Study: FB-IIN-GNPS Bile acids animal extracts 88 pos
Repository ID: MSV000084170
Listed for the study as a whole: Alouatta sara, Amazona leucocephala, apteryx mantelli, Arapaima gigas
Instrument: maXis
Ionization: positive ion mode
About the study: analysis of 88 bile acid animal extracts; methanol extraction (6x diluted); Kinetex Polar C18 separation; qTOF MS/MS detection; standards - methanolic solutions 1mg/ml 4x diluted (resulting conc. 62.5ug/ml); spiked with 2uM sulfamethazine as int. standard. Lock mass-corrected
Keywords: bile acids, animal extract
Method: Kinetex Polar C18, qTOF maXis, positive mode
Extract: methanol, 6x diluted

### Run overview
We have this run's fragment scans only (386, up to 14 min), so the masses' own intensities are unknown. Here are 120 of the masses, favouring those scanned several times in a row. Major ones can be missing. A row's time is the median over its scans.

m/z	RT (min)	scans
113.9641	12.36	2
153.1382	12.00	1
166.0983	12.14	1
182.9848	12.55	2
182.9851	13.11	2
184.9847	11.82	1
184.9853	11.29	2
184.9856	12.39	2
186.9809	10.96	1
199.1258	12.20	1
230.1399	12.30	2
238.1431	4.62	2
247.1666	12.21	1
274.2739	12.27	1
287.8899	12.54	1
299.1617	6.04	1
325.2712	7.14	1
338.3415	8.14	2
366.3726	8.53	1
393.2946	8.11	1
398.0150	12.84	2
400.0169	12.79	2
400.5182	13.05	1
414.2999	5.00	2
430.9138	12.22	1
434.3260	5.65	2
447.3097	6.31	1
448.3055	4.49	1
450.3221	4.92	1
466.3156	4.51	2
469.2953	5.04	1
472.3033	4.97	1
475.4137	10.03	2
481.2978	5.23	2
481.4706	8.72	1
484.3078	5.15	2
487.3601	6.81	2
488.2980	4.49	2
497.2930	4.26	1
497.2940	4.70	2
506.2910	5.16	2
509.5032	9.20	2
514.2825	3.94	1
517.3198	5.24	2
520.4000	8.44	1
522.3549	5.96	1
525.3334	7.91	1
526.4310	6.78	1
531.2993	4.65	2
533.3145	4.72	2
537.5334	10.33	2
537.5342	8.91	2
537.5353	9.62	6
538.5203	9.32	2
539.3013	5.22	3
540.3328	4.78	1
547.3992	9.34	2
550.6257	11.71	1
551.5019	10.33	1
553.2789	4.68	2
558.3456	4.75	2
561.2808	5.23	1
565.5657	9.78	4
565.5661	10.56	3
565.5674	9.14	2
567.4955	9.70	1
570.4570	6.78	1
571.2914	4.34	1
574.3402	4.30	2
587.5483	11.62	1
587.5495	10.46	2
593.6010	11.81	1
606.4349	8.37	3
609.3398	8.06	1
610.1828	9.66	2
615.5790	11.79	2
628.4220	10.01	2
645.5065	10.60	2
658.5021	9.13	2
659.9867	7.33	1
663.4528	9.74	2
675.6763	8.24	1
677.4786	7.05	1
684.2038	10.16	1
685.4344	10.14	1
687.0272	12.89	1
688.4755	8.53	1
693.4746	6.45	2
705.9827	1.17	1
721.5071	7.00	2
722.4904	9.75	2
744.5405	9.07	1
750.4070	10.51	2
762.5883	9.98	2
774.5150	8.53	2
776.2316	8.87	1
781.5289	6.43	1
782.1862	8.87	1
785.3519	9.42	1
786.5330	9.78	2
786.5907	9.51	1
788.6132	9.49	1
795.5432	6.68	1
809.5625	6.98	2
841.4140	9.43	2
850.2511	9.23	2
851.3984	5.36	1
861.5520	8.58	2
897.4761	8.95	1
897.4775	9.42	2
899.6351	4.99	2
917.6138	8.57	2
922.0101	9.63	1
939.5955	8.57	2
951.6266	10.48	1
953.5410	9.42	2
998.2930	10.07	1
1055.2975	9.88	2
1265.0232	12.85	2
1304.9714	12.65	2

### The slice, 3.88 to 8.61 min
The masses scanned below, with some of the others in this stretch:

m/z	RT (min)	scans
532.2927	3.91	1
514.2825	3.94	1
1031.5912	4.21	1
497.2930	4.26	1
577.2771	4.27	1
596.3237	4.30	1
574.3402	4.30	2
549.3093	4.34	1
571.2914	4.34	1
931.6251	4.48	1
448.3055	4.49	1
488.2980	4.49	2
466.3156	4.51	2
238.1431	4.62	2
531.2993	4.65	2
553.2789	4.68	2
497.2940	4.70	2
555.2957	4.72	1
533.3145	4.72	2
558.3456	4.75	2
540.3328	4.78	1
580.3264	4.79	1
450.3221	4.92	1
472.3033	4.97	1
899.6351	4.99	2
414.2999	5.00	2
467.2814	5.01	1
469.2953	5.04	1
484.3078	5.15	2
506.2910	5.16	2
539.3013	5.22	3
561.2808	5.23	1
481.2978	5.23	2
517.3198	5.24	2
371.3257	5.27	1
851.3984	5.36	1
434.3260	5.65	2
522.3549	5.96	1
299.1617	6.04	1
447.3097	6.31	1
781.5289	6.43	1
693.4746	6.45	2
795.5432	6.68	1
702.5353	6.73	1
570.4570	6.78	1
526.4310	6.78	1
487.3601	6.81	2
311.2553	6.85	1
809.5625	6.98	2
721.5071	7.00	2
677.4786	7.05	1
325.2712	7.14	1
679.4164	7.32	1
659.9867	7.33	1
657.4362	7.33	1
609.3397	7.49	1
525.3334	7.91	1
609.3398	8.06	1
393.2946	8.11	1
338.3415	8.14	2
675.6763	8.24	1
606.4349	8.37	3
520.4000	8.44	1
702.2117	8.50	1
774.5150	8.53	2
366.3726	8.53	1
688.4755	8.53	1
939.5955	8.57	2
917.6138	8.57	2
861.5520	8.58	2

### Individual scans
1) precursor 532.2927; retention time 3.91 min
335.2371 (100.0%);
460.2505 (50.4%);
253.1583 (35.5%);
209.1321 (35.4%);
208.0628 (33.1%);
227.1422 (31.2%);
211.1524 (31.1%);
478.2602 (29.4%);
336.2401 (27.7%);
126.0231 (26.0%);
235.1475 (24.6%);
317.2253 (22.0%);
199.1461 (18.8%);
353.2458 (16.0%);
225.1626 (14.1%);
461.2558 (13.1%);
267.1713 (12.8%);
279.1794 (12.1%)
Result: Likely formula C26H45NO8S ([M+H]+, ion C26H46NO8S+). Confidence 0.96. Likely class: Steroids and steroid derivatives.
Peaks:
- m/z 478.2602 C26H40NO5S+
- m/z 460.2505 C26H38NO4S+
- m/z 335.2371 C24H31O+
- m/z 317.2253 C24H29+
- m/z 279.1794 C13H27O6+
- m/z 253.1583 C18H21O+
- m/z 235.1475 C18H19+
- m/z 227.1422 C16H19O+
- m/z 225.1626 C17H21+
- m/z 209.1321 C16H17+
- m/z 208.0628 C7H14NO4S+
Structure candidates for C26H45NO8S [M+H]+, most likely first:
- CC(CCC(=O)NCCS(=O)(=O)O)C1CCC2(O)C3C(O)CC4CC(O)CC(O)C4(C)C3CCC12C, p=0.04
- CC(CCC(=O)NCCS(=O)(=O)O)C1CCC2C3C(O)C(O)C4CC(O)CCC4(C)C3CC(O)C12C (in silico), p=0.03
- CC(CCC(=O)NCCS(=O)(=O)O)C1CCC2C3C(O)CC4CC(O)CC(O)C4(C)C3CC(O)C12C (in silico), p=0.03
- something else, p=0.90

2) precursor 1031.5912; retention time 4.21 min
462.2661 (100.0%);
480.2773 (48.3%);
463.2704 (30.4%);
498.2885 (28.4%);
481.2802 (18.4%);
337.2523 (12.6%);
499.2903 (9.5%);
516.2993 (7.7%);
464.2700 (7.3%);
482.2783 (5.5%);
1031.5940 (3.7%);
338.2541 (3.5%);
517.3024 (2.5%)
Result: Ion formula C52H91N2O14S2+; adduct and structure open. Confidence 1.00. Likely class: Steroids and steroid derivatives.
Peaks:
- m/z 1031.5940 C52H91N2O14S2+ (precursor)
- m/z 498.2885 C26H44NO6S+
- m/z 482.2783 C22H44NO8S+
- m/z 480.2773 C26H42NO5S+
- m/z 462.2661 C26H40NO4S+

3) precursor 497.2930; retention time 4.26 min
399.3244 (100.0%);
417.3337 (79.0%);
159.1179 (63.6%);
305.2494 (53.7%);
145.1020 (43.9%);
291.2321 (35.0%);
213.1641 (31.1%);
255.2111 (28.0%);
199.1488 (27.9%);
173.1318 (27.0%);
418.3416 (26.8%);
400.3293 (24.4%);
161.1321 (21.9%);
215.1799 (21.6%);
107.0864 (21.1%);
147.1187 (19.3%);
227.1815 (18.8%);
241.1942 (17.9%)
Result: Neutral formula C27H48O8S ([M+H-2H2O]+); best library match CARP toxin, SMILES C1CC(C(C)CCCC(CO)COS(=O)(=O)O)C2(C)C(O)CC3C(C(O)CC4CC(O)CCC43C)C12.
Peaks:
- m/z 399.3244 C27H43O2+
- m/z 291.2321 C19H31O2+
- m/z 255.2111 C19H27+
- m/z 241.1942 C18H25+
- m/z 215.1799 C16H23+
- m/z 213.1641 C16H21+
- m/z 199.1488 C15H19+
- m/z 173.1318 C13H17+
- m/z 161.1321 C12H17+
- m/z 145.1020 C11H13+

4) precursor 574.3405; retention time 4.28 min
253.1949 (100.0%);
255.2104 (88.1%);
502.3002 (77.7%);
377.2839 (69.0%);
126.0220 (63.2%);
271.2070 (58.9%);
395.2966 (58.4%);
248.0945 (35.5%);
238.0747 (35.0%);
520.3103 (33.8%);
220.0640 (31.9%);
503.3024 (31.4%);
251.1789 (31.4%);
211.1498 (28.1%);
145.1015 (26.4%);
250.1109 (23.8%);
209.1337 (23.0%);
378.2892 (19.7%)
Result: [M+H]+ of C29H51NO8S; probably CC(CCC(O)C(C)C(=O)NCCS(=O)(=O)O)C1CCC2C3C(O)CC4CC(O)CCC4(C)C3CC(O)C12C or a near isomer. Confidence 0.87.
Peaks:
- m/z 520.3103 C29H46NO5S+
- m/z 395.2966 C24H43O2S+
- m/z 377.2839 C27H37O+
- m/z 255.2104 C19H27+
- m/z 253.1949 C19H25+
- m/z 251.1789 C19H23+
- m/z 250.1109 C10H20NO4S+
- m/z 248.0945 C10H18NO4S+
- m/z 238.0747 C8H16NO5S+
- m/z 220.0640 C8H14NO4S+
- m/z 145.1015 C11H13+
- m/z 126.0220 C2H8NO3S+

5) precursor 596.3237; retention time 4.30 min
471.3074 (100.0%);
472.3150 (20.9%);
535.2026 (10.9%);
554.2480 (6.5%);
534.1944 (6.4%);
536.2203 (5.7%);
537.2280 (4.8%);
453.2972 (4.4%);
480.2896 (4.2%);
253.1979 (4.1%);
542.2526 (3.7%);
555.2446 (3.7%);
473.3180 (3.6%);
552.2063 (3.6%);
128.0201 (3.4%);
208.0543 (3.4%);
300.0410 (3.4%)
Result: Elutes with scan 4, and the two masses fit one molecule, C29H51NO8S, as [M+H]+ there and [M+Na]+ here. So this ion is probably C29H51NNaO8S+.
Peaks:
- m/z 472.3150 C27H45NaO5+•
- m/z 471.3074 C27H44NaO5+
- m/z 253.1979 C16H29S+
Structure candidates for C29H51NO8S [M+Na]+, most likely first:
- CC(CCC(O)C(C)C1C(O)CC2C3C(O)CC4CC(O)CCC4(C)C3CCC21C)C(=O)NCCS(=O)(=O)O (in silico), p=0.07
- CC(CCC(O)C(C)C1CCC2C3C(O)CC4CC(O)CCC4(C)C3CC(O)C12C)C(=O)NCCS(=O)(=O)O (in silico), p=0.04
- CC(CCCC(C)C1CC(O)C2C3CC(O)C4(O)CC(O)CCC4(C)C3CCC12C)C(=O)NCCS(=O)(=O)O, p=0.04
- something else, p=0.85

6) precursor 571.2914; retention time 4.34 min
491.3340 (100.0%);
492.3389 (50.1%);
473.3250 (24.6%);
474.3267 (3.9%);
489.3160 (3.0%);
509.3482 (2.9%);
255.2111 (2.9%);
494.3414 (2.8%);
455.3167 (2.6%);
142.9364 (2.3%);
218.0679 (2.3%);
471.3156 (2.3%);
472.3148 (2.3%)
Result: Likely formula C27H48O9S ([M+Na]+, ion C27H48NaO9S+). Confidence 0.98. Likely class: Steroids and steroid derivatives.
Peaks:
- m/z 491.3340 C27H48NaO6+
- m/z 473.3250 C27H46NaO5+

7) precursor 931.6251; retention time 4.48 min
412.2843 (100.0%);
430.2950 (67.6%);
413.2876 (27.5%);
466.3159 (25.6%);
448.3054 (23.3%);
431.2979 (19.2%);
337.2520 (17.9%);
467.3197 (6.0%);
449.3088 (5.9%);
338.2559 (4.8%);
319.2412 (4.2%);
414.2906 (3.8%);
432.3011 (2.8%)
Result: Ion formula C52H87N2O12+; adduct and structure open. Confidence 1.00. Likely class: Steroids and steroid derivatives.
Peaks:
- m/z 466.3159 C26H44NO6+
- m/z 448.3054 C26H42NO5+
- m/z 430.2950 C26H40NO4+
- m/z 412.2843 C26H38NO3+
- m/z 337.2520 C24H33O+
- m/z 319.2412 C24H31+

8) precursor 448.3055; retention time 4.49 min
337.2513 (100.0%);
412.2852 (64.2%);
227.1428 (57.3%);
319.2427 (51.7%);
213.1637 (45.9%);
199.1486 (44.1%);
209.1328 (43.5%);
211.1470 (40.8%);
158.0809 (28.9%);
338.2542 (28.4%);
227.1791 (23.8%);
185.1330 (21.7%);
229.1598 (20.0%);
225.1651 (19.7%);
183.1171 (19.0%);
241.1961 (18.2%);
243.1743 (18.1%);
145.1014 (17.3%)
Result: Ion formula C26H42NO5+; adduct and structure open. Confidence 1.00. Likely class: Steroids and steroid derivatives.
Peaks:
- m/z 412.2852 C26H38NO3+
- m/z 337.2513 C24H33O+
- m/z 319.2427 C24H31+
- m/z 243.1743 C17H23O+
- m/z 227.1791 C17H23+
- m/z 227.1428 C16H19O+
- m/z 213.1637 C16H21+
- m/z 211.1470 C16H19+
- m/z 209.1328 C16H17+
- m/z 199.1486 C15H19+
- m/z 185.1330 C14H17+
- m/z 183.1171 C14H15+
- m/z 158.0809 C7H12NO3+
- m/z 145.1014 C11H13+

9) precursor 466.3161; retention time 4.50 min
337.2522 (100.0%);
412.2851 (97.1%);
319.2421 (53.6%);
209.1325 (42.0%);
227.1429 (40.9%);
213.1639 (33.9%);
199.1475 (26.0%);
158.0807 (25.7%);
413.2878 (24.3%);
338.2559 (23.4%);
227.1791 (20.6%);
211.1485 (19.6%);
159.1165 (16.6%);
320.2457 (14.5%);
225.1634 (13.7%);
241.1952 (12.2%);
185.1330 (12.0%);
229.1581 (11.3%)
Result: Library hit: glycocholic acid; C26H43NO6; [M+H]+; O=C(CCC(C)C1CCC2C3C(O)CC4CC(O)CCC4(C)C3CC(O)C12C)NCC(=O)O.
Peaks:
- m/z 412.2851 C26H38NO3+
- m/z 337.2522 C24H33O+
- m/z 319.2421 C24H31+
- m/z 241.1952 C18H25+
- m/z 229.1581 C16H21O+
- m/z 227.1791 C17H23+
- m/z 227.1429 C16H19O+
- m/z 225.1634 C17H21+
- m/z 213.1639 C16H21+
- m/z 211.1485 C16H19+
- m/z 209.1325 C16H17+
- m/z 199.1475 C15H19+
- m/z 185.1330 C14H17+
- m/z 159.1165 C12H15+
- m/z 158.0807 C7H12NO3+

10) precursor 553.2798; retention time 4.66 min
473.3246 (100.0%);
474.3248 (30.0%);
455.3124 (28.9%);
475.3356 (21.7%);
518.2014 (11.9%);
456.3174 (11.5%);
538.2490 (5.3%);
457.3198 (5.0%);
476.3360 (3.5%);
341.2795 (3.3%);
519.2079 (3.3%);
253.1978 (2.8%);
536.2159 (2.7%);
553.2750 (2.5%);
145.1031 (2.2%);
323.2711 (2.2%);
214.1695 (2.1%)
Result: Likely formula C27H46O8S ([M+Na]+, ion C27H46NaO8S+). Confidence 0.93.
Peaks:
- m/z 553.2750 C27H46NaO8S+ (precursor)
- m/z 473.3246 C27H46NaO5+
- m/z 455.3124 C27H44NaO4+

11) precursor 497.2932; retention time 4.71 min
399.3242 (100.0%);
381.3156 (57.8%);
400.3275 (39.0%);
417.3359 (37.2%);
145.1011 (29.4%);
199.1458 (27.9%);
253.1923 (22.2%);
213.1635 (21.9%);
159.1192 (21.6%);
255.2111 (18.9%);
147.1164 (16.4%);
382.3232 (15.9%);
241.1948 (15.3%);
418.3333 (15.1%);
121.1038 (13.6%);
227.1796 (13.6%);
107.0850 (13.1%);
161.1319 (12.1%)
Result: [M+H-2H2O]+ of C27H48O8S: 5b-Cyprinol sulfate, CC(CCCC(CO)COS(=O)(=O)O)C1CCC2C3C(O)CC4CC(O)CCC4(C)C3CC(O)C12C, or an isomer much like it. Confidence 0.92. Likely class: Steroids and steroid derivatives.
Peaks:
- m/z 417.3359 C27H45O3+
- m/z 399.3242 C27H43O2+
- m/z 255.2111 C19H27+
- m/z 241.1948 C18H25+
- m/z 227.1796 C17H23+
- m/z 213.1635 C16H21+
- m/z 161.1319 C12H17+
- m/z 159.1192 C9H19S+
- m/z 147.1164 C11H15+
- m/z 145.1011 C11H13+
- m/z 107.0850 C8H11+
Structure candidates for C27H48O8S [M+H-2H2O]+, most likely first:
- CC(CCCC(C)(O)COS(=O)(=O)O)C1CCC2C3C(O)CC4CC(O)CCC4(C)C3CC(O)C12C, p=0.07
- 5b-Cyprinol sulfate, CC(CCCC(CO)COS(=O)(=O)O)C1CCC2C3C(O)CC4CC(O)CCC4(C)C3CC(O)C12C, p=0.07
- something else, p=0.86

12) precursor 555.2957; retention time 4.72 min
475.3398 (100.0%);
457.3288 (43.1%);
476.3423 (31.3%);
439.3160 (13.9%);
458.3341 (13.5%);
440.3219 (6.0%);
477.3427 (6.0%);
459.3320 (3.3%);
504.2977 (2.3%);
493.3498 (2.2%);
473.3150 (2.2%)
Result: Likely formula C27H48O8S ([M+Na]+, ion C27H48NaO8S+). Confidence 0.98. Likely class: Steroids and steroid derivatives.
Peaks:
- m/z 475.3398 C27H48NaO5+
- m/z 457.3288 C27H46NaO4+

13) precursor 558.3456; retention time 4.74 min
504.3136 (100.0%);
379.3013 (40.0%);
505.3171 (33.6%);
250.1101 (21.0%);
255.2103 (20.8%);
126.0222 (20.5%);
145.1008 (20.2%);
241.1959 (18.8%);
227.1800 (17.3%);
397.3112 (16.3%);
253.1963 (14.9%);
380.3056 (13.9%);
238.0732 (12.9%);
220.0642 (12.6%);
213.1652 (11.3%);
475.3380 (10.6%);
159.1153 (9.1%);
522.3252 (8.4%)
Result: [M+H]+ of C29H51NO7S; a weak lead is CC(CCCC(C)C1CCC2C3C(O)CC4CC(O)CCC4(C)C3CC(O)C12C)C(=O)NCCS(=O)(=O)O or something close to it. Confidence 0.51. Likely class: Steroids and steroid derivatives.
Peaks:
- m/z 522.3252 C29H48NO5S+
- m/z 504.3136 C29H46NO4S+
- m/z 397.3112 C27H41O2+
- m/z 379.3013 C24H43OS+
- m/z 255.2103 C19H27+
- m/z 250.1101 C10H20NO4S+
- m/z 238.0732 C8H16NO5S+
- m/z 227.1800 C17H23+
- m/z 220.0642 C8H14NO4S+
- m/z 145.1008 C11H13+
- m/z 126.0222 C2H8NO3S+
Structure candidates for C29H51NO7S [M+H]+, most likely first:
- CC(CCCC(C)C1CCC2C3C(O)CC4CC(O)CCC4(C)C3CC(O)C12C)C(=O)NCCS(=O)(=O)O, p=0.27
- CC(CCCC(C)C1C(O)CC2C3C(O)CC4CC(O)CCC4(C)C3CCC21C)C(=O)NCCS(=O)(=O)O (in silico), p=0.06
- CC(CCCC(C)C1CCC2C3C(O)CC4CC(O)CC(O)C4(C)C3CCC12C)C(=O)NCCS(=O)(=O)O, p=0.05
- something else, p=0.62

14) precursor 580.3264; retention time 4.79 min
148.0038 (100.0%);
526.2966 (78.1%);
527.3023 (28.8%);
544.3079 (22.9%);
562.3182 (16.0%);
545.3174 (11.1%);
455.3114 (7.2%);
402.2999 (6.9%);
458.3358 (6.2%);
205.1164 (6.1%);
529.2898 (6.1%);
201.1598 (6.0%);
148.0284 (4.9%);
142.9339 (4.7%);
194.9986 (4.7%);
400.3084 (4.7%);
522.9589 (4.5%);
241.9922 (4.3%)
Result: Elutes with scan 13, and the two masses fit one molecule, C29H51NO7S, as [M+H]+ there and [M+Na]+ here. So this ion is probably C29H51NNaO7S+.
Peaks:
- m/z 562.3182 C29H49NNaO6S+
- m/z 455.3114 C27H44NaO4+
- m/z 402.2999 C25H40NO3+

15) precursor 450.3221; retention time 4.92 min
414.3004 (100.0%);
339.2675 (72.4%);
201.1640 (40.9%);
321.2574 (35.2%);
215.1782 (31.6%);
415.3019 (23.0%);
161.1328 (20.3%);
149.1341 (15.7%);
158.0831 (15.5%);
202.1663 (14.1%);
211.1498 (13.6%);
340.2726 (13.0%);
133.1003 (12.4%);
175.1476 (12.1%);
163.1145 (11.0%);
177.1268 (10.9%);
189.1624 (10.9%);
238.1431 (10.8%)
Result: Likely Glycoursodeoxycholic acid, CC(CCC(=O)NCC(=O)O)C1CCC2C3C(O)CC4CC(O)CCC4(C)C3CCC12C (C26H43NO5, [M+H]+). Confidence 0.81. Likely class: Steroids and steroid derivatives.
Peaks:
- m/z 414.3004 C26H40NO3+
- m/z 339.2675 C24H35O+
- m/z 321.2574 C24H33+
- m/z 238.1431 C13H20NO3+
- m/z 201.1640 C15H21+
- m/z 177.1268 C12H17O+
- m/z 175.1476 C13H19+
- m/z 161.1328 C12H17+
- m/z 133.1003 C10H13+
Structure candidates for C26H43NO5 [M+H]+, most likely first:
- Glycoursodeoxycholic acid, CC(CCC(=O)NCC(=O)O)C1CCC2C3C(O)CC4CC(O)CCC4(C)C3CCC12C, p=0.81
- glycodeoxycholic acid, CC(CCC(=O)NCC(=O)O)C1CCC2C3CCC4CC(O)CCC4(C)C3CC(O)C12C, p=0.03
- something else, p=0.16

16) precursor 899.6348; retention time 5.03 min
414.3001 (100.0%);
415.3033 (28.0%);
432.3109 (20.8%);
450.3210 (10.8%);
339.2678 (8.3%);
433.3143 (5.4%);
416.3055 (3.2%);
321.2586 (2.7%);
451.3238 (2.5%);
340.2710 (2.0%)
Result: Comes out with scan 15, and together they fit one molecule, C26H43NO5, as [M+H]+ there and [2M+H]+ here. The ion is then C52H87N2O10+.
Peaks:
- m/z 450.3210 C26H44NO5+
- m/z 432.3109 C26H42NO4+
- m/z 414.3001 C26H40NO3+
- m/z 339.2678 C24H35O+

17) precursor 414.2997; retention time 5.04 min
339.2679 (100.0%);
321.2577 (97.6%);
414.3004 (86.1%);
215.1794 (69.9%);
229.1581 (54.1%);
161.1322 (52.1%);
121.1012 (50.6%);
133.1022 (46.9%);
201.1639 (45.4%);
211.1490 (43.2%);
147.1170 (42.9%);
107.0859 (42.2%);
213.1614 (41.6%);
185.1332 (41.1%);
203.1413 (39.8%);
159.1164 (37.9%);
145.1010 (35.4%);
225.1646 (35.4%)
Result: Appears at about the same time as scan 15, and together they fit one molecule, C26H43NO5, as [M+H]+ there and [M+H-2H2O]+ here. So this ion is probably C26H40NO3+.
Peaks:
- m/z 414.3004 C26H40NO3+ (precursor)
- m/z 339.2679 C24H35O+
- m/z 321.2577 C24H33+
- m/z 229.1581 C16H21O+
- m/z 215.1794 C16H23+
- m/z 201.1639 C15H21+
- m/z 185.1332 C14H17+
- m/z 161.1322 C12H17+
- m/z 159.1164 C12H15+
- m/z 147.1170 C11H15+
- m/z 145.1010 C11H13+
- m/z 121.1012 C9H13+
- m/z 107.0859 C8H11+

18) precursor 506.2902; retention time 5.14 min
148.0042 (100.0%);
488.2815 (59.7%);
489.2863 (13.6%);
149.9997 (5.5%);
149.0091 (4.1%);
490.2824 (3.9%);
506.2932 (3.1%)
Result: Likely formula C26H45NO5S ([M+Na]+, ion C26H45NNaO5S+). Confidence 1.00. Likely class: Steroids and steroid derivatives.
Peaks:
- m/z 506.2932 C26H45NNaO5S+ (precursor)
- m/z 488.2815 C26H43NNaO4S+
- m/z 149.9997 C7H4NOS+
- m/z 148.0042 C2H7NNaO3S+
Structure candidates for C26H45NO5S [M+Na]+, most likely first:
- CC(CCC(=O)NCCS(=O)(=O)O)C1CCC2C3C(O)CC4CCCCC4(C)C3CCC12C, p=0.08
- CC(CCC(=O)NCCS(=O)(=O)O)C1CCC2C3CCC4CC(O)CCC4(C)C3CC(C)C12, p=0.04
- something else, p=0.88

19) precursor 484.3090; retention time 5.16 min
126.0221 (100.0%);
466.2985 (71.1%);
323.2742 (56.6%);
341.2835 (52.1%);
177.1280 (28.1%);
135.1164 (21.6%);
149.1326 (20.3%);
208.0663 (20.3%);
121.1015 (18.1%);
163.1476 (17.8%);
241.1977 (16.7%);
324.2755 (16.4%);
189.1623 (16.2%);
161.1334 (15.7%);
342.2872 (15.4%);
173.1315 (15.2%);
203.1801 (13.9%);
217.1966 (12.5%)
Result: Elutes with scan 18, and the two masses fit one molecule, C26H45NO5S, as [M+Na]+ there and [M+H]+ here. [M+H]+, C26H45NO5S, CC(CCC(=O)NCCS(=O)(=O)O)C1CCC2C3CCC4CC(O)CCC4(C)C3CCC12C, Taurolithocholic acid [level 2] The isomer CC(CCC(=O)NCCS(=O)(=O)O)C1CCC2C3CCC4CCCCC4(C)C3CC(O)C12C fits about as well. Compound class: Steroids and steroid derivatives.
Peaks:
- m/z 466.2985 C26H44NO4S+
- m/z 341.2835 C24H37O+
- m/z 241.1977 C15H29S+
- m/z 203.1801 C15H23+
- m/z 177.1280 C12H17O+
- m/z 173.1315 C13H17+
- m/z 163.1476 C12H19+
- m/z 149.1326 C11H17+
- m/z 135.1164 C10H15+
- m/z 126.0221 C2H8NO3S+
- m/z 121.1015 C9H13+

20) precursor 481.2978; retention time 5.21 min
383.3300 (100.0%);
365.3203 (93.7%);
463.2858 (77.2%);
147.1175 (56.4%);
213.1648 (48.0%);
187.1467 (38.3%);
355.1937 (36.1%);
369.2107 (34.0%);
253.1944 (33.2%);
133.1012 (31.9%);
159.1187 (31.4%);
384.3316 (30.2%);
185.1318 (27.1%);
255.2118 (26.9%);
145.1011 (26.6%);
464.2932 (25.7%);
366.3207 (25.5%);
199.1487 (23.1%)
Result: Likely formula C27H48O7S ([M+H-2H2O]+, ion C27H45O5S+). Confidence 0.92. Likely class: Steroids and steroid derivatives.
Peaks:
- m/z 463.2858 C27H43O4S+
- m/z 383.3300 C27H43O+
- m/z 355.1937 C19H31O4S+
- m/z 253.1944 C19H25+
- m/z 199.1487 C15H19+
- m/z 185.1318 C14H17+
- m/z 147.1175 C11H15+
- m/z 145.1011 C11H13+
- m/z 133.1012 C10H13+
Structure candidates for C27H48O7S [M+H-2H2O]+, most likely first:
- CC(CCCC(C)C1CCC2C3C(O)CC4CC(O)CCC4(C)C3CC(O)C12C)COS(=O)(=O)O (in silico), p=0.10
- something else, p=0.90

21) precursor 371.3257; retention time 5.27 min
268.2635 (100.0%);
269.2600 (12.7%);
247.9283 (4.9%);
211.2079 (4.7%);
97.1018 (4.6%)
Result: Ion formula C21H43N2O3+; adduct and structure open. Confidence 0.99.
Peaks:
- m/z 268.2635 C17H34NO+
- m/z 97.1018 C7H13+

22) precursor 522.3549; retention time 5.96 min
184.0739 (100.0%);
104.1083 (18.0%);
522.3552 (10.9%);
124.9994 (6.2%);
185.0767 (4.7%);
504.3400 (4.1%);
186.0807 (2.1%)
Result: Fragments are those of a lysophosphatidylcholine. Mass fits LPC 18:1, C26H52NO7P, as [M+H]+.
Peaks:
- m/z 522.3552 C26H53NO7P+ (precursor)
- m/z 184.0739 C5H15NO4P+
- m/z 124.9994 C2H6O4P+

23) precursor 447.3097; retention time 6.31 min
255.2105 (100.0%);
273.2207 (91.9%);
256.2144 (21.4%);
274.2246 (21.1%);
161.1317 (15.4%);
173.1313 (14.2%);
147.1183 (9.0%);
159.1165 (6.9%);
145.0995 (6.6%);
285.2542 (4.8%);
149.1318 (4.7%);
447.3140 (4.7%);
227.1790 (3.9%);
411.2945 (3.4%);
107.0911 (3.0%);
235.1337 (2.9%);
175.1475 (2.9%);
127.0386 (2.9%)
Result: Likely formula C27H42O5 ([M+H]+, ion C27H43O5+). Confidence 0.96. Likely class: Steroids and steroid derivatives.
Peaks:
- m/z 447.3140 C27H43O5+ (precursor)
- m/z 273.2207 C19H29O+
- m/z 255.2105 C19H27+
- m/z 161.1317 C12H17+
- m/z 159.1165 C12H15+
- m/z 149.1318 C11H17+

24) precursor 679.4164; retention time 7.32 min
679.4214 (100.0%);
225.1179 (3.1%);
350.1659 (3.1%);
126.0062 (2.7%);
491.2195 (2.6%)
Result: Ion formula C39H60NaO8+; adduct and structure open. Another ion of the same compound would help confirm this.

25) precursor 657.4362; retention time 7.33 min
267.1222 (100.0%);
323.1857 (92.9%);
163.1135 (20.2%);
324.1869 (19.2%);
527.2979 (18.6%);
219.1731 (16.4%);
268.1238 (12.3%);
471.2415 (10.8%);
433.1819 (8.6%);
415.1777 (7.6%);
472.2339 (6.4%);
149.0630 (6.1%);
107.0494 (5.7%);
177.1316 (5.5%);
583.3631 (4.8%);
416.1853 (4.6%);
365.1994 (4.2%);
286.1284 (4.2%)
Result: [M+H]+ of C39H60O8; best candidate, uncertain: CC(C)(C)c1cc(CCC(=O)OCC(CO)(CO)COC(=O)CCc2cc(C(C)(C)C)c(O)c(C(C)(C)C)c2)cc(C(C)(C)C)c1O. Confidence 0.64. Likely class: Benzene and substituted derivatives.
Peaks:
- m/z 583.3631 C35H51O7+
- m/z 323.1857 C18H27O5+
- m/z 267.1222 C14H19O5+
- m/z 107.0494 C7H7O+
Structure candidates for C39H60O8 [M+H]+, most likely first:
- CC(C)(C)c1cc(CCC(=O)OCC(CO)(CO)COC(=O)CCc2cc(C(C)(C)C)c(O)c(C(C)(C)C)c2)cc(C(C)(C)C)c1O, p=0.64
- CC(C)(C)c1cc(CCC(=O)OCC(C)(COC(=O)CCc2cc(C(C)(C)C)c(O)c(C(C)(C)C)c2)C(O)O)cc(C(C)(C)C)c1O, p=0.07
- something else, p=0.29

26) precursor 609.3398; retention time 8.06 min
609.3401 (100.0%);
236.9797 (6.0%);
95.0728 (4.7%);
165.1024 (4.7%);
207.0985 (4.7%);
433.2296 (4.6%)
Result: Reads as siloxane background ion. A better scan would help confirm this. Confidence 0.93.

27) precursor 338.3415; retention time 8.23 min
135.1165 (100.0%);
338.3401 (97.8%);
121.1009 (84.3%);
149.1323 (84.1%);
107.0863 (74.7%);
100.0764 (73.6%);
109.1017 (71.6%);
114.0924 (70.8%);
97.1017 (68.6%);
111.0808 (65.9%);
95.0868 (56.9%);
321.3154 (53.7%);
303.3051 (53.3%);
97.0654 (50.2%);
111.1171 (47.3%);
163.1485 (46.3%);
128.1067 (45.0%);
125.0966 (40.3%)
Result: Tentatively the lipid FA 22:1 amide (C22H43NO, [M+H]+). Confidence 0.50.
Peaks:
- m/z 338.3401 C22H44NO+ (precursor)
- m/z 321.3154 C22H41O+
- m/z 303.3051 C22H39+
- m/z 163.1485 C12H19+
- m/z 149.1323 C11H17+
- m/z 135.1165 C10H15+
- m/z 128.1067 C7H14NO+
- m/z 125.0966 C8H13O+
- m/z 121.1009 C9H13+
- m/z 111.1171 C8H15+
- m/z 111.0808 C7H11O+
- m/z 109.1017 C8H13+
- m/z 107.0863 C8H11+
- m/z 100.0764 C5H10NO+
- m/z 97.1017 C7H13+
- m/z 97.0654 C6H9O+

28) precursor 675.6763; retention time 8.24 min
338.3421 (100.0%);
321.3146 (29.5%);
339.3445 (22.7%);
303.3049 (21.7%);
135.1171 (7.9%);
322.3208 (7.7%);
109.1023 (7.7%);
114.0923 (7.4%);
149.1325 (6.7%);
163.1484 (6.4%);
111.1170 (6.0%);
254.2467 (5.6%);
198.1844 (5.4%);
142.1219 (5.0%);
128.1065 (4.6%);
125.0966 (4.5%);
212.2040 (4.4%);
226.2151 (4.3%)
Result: Ion formula C44H87N2O2+; adduct and structure open. Confidence 0.99. Likely class: Fatty Acyls.
Peaks:
- m/z 338.3421 C22H44NO+
- m/z 321.3146 C22H41O+
- m/z 303.3049 C22H39+
- m/z 254.2467 C16H32NO+
- m/z 198.1844 C12H24NO+
- m/z 163.1484 C12H19+
- m/z 149.1325 C11H17+
- m/z 142.1219 C8H16NO+
- m/z 135.1171 C10H15+
- m/z 128.1065 C7H14NO+
- m/z 125.0966 C8H13O+
- m/z 111.1170 C8H15+

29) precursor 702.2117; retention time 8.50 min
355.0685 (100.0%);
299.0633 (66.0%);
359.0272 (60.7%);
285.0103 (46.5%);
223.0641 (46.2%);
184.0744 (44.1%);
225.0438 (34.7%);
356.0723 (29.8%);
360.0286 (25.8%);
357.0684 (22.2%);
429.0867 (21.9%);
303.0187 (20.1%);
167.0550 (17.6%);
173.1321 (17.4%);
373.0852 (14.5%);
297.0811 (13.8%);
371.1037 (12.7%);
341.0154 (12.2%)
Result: Reads as siloxane background ion. Confidence 0.95.

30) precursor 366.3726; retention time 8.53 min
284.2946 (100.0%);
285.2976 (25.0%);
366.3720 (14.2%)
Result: [M+H]+ of C24H47NO; a weak lead is N-cyclohexyloctadecanamide, CCCCCCCCCCCCCCCCCC(=O)NC1CCCCC1 or something close to it. Confidence 0.66.
Peaks:
- m/z 366.3720 C24H48NO+ (precursor)
- m/z 284.2946 C18H38NO+

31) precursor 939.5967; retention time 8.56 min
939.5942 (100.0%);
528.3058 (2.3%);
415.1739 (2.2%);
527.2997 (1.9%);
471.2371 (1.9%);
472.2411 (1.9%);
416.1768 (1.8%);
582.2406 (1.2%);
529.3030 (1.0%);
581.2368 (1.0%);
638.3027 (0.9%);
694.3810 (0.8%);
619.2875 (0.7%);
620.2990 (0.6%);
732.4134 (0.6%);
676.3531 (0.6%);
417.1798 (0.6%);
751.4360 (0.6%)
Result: Tentative composition C56H84NaO10+. Confidence 0.57.
Peaks:
- m/z 939.5942 C56H84NaO10+ (precursor)
- m/z 751.4360 C42H64NaO10+
- m/z 694.3810 C42H55NaO7+•
- m/z 620.2990 C36H44O9+•
- m/z 527.2997 C31H43O7+
- m/z 472.2411 C25H37NaO7+•
- m/z 471.2371 C27H35O7+
- m/z 416.1768 C30H24O2+•
- m/z 415.1739 C23H27O7+
Structure candidates for C56H84O10 [M+Na]+, most likely first:
- CC(C)(C)c1cc(CCC(=O)OCC(CO)(COC(=O)CCc2cc(C(C)(C)C)c(O)c(C(C)(C)C)c2)COC(=O)CCc2cc(C(C)(C)C)c(O)c(C(C)(C)C)c2)cc(C(C)(C)C)c1O, p=0.38
- something else, p=0.62

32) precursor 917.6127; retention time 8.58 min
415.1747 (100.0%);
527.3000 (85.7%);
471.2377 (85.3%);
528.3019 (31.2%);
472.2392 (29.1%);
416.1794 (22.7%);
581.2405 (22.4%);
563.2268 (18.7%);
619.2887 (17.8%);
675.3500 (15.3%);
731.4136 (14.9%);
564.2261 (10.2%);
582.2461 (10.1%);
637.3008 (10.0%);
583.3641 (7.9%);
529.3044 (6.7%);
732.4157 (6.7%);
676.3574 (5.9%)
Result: [M+H]+ of C56H84O10; best candidate, uncertain: CC(C)(C)c1cc(CCC(=O)OCC(CO)(COC(=O)CCc2cc(C(C)(C)C)c(O)c(C(C)(C)C)c2)COC(=O)CCc2cc(C(C)(C)C)c(O)c(C(C)(C)C)c2)cc(C(C)(C)C)c1O. A better scan would help confirm this. Confidence 0.68.
Peaks:
- m/z 731.4136 C44H59O9+
- m/z 675.3500 C40H51O9+
- m/z 637.3008 C36H45O10+
- m/z 619.2887 C36H43O9+
- m/z 583.3641 C35H51O7+
- m/z 563.2268 C32H35O9+
- m/z 527.3000 C31H43O7+
- m/z 471.2377 C27H35O7+
- m/z 415.1747 C23H27O7+
Structure candidates for C56H84O10 [M+H]+, most likely first:
- CC(C)(C)c1cc(CCC(=O)OCC(CO)(COC(=O)CCc2cc(C(C)(C)C)c(O)c(C(C)(C)C)c2)COC(=O)CCc2cc(C(C)(C)C)c(O)c(C(C)(C)C)c2)cc(C(C)(C)C)c1O, p=0.68
- something else, p=0.32

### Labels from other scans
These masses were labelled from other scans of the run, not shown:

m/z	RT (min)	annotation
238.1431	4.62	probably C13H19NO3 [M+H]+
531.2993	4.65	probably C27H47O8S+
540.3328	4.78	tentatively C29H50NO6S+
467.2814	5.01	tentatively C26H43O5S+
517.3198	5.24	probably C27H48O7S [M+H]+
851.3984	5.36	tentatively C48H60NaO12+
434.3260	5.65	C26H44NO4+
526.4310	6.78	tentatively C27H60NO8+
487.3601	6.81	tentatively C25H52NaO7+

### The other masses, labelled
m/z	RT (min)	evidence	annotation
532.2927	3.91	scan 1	probably C26H45NO8S [M+H]+
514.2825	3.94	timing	probably [M+H-H2O]+ of the molecule that gives 532.2927 (C26H45NO8S)
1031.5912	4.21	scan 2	C52H91N2O14S2+
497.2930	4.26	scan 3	putatively CARP toxin, C27H48O8S [M+H-2H2O]+
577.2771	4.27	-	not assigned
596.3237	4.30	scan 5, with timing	probably [M+Na]+ of the molecule that gives 574.3402 (C29H51NO8S)
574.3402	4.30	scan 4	likely CC(CCC(O)C(C)C(=O)NCCS(=O)(=O)O)C1CCC2C3C(O)CC4CC(O)CCC4(C)C3CC(O)C12C or an isomer, C29H51NO8S [M+H]+
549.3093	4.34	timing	probably [M+H]+ of the molecule that gives 571.2914 (C27H48O9S)
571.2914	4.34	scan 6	probably C27H48O9S [M+Na]+
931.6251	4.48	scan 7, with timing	probably [2M+H]+ of the molecule that gives 466.3156 (putatively glycocholic acid)
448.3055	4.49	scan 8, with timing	probably [M+H-H2O]+ of the molecule that gives 466.3156 (putatively glycocholic acid)
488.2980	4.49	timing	probably [M+Na]+ of the molecule that gives 466.3156 (putatively glycocholic acid)
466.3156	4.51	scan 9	putatively glycocholic acid, C26H43NO6 [M+H]+
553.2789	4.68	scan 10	probably C27H46O8S [M+Na]+
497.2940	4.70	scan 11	5b-Cyprinol sulfate or an isomer, C27H48O8S [M+H-2H2O]+
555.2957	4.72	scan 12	probably C27H48O8S [M+Na]+
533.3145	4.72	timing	probably [M+H]+ of the molecule that gives 497.2940 (5b-Cyprinol sulfate or an isomer)
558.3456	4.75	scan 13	tentatively CC(CCCC(C)C1CCC2C3C(O)CC4CC(O)CCC4(C)C3CC(O)C12C)C(=O)NCCS(=O)(=O)O or an isomer, C29H51NO7S [M+H]+
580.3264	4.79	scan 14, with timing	probably [M+Na]+ of the molecule that gives 558.3456 (C29H51NO7S)
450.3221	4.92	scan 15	likely Glycoursodeoxycholic acid, C26H43NO5 [M+H]+
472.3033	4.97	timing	probably [M+Na]+ of the molecule that gives 450.3221 (likely Glycoursodeoxycholic acid)
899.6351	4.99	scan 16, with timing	probably [2M+H]+ of the molecule that gives 450.3221 (likely Glycoursodeoxycholic acid)
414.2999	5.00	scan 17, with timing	probably [M+H-2H2O]+ of the molecule that gives 450.3221 (likely Glycoursodeoxycholic acid)
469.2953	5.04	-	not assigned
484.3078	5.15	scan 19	putatively Taurolithocholic acid or an isomer, C26H45NO5S [M+H]+
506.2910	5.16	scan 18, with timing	probably [M+Na]+ of the molecule that gives 484.3078 (putatively Taurolithocholic acid or an isomer)
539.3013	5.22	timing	probably [M+Na]+ of the molecule that gives 517.3198 (C27H48O7S)
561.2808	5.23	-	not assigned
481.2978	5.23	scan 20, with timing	probably [M+H-2H2O]+ of the molecule that gives 517.3198 (C27H48O7S)
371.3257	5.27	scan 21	C21H43N2O3+
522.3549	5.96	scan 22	LPC 18:1, C26H52NO7P [M+H]+
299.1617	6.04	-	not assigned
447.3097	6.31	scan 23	probably C27H42O5 [M+H]+
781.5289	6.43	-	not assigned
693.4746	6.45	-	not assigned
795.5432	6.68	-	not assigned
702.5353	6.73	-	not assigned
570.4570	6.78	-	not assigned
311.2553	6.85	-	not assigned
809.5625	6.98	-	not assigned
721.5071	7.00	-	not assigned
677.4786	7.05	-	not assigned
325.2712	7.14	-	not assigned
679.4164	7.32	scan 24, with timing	probably [M+Na]+ of the molecule that gives 657.4362 (C39H60O8), usually a lab contaminant
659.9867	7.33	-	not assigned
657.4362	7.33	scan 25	tentatively CC(C)(C)c1cc(CCC(=O)OCC(CO)(CO)COC(=O)CCc2cc(C(C)(C)C)c(O)c(C(C)(C)C)c2)cc(C(C)(C)C)c1O, C39H60O8 [M+H]+, usually a lab contaminant
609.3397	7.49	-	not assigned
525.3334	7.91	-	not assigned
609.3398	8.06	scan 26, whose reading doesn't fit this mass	not assigned
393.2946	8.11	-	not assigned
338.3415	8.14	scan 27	tentatively FA 22:1 amide, C22H43NO [M+H]+, usually a lab contaminant
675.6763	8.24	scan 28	C44H87N2O2+
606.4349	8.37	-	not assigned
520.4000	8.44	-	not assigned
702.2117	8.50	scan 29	probably a siloxane background ion
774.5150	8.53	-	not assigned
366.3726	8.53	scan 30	tentatively N-cyclohexyloctadecanamide or an isomer, C24H47NO [M+H]+, usually a lab contaminant
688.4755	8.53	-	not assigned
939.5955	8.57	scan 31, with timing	probably [M+Na]+ of the molecule that gives 917.6138 (C56H84O10), usually a lab contaminant
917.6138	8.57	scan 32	tentatively CC(C)(C)c1cc(CCC(=O)OCC(CO)(COC(=O)CCc2cc(C(C)(C)C)c(O)c(C(C)(C)C)c2)COC(=O)CCc2cc(C(C)(C)C)c(O)c(C(C)(C)C)c2)cc(C(C)(C)C)c1O, C56H84O10 [M+H]+, usually a lab contaminant
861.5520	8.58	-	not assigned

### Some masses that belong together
- At 3.91 min, 2 masses probably come from one molecule, C26H45NO8S: 532.2927 [M+H]+ and 514.2825 [M+H-H2O]+.
- At 4.30 min, 2 masses probably come from one molecule, likely CC(CCC(O)C(C)C(=O)NCCS(=O)(=O)O)C1CCC2C3C(O)CC4CC(O)CCC4(C)C3CC(O)C12C or an isomer (C29H51NO8S): 574.3402 [M+H]+ and 596.3237 [M+Na]+.
- At 4.34 min, 2 masses probably come from one molecule, C27H48O9S: 571.2914 [M+Na]+ and 549.3093 [M+H]+.
- At 4.51 min, 4 masses probably come from one molecule, putatively glycocholic acid (C26H43NO6): 466.3156 [M+H]+, 488.2980 [M+Na]+, 448.3055 [M+H-H2O]+ and 931.6251 [2M+H]+.
- At 4.70 min, 2 masses probably come from one molecule, 5b-Cyprinol sulfate or an isomer (C27H48O8S): 497.2940 [M+H-2H2O]+ and 533.3145 [M+H]+.
- At 4.75 min, 2 masses probably come from one molecule, tentatively CC(CCCC(C)C1CCC2C3C(O)CC4CC(O)CCC4(C)C3CC(O)C12C)C(=O)NCCS(=O)(=O)O or an isomer (C29H51NO7S): 558.3456 [M+H]+ and 580.3264 [M+Na]+.
- At 4.92 min, 4 masses probably come from one molecule, likely Glycoursodeoxycholic acid (C26H43NO5): 450.3221 [M+H]+, 472.3033 [M+Na]+, 414.2999 [M+H-2H2O]+ and 899.6351 [2M+H]+.
- At 5.15 min, 2 masses probably come from one molecule, putatively Taurolithocholic acid or an isomer (C26H45NO5S): 484.3078 [M+H]+ and 506.2910 [M+Na]+.
- At 5.24 min, 3 masses probably come from one molecule, C27H48O7S: 517.3198 [M+H]+, 539.3013 [M+Na]+ and 481.2978 [M+H-2H2O]+.
- At 7.33 min, 2 masses probably come from one molecule, tentatively CC(C)(C)c1cc(CCC(=O)OCC(CO)(CO)COC(=O)CCc2cc(C(C)(C)C)c(O)c(C(C)(C)C)c2)cc(C(C)(C)C)c1O (C39H60O8), usually a lab contaminant: 657.4362 [M+H]+ and 679.4164 [M+Na]+.
- At 8.57 min, 2 masses probably come from one molecule, tentatively CC(C)(C)c1cc(CCC(=O)OCC(CO)(COC(=O)CCc2cc(C(C)(C)C)c(O)c(C(C)(C)C)c2)COC(=O)CCc2cc(C(C)(C)C)c(O)c(C(C)(C)C)c2)cc(C(C)(C)C)c1O (C56H84O10), usually a lab contaminant: 917.6138 [M+H]+ and 939.5955 [M+Na]+.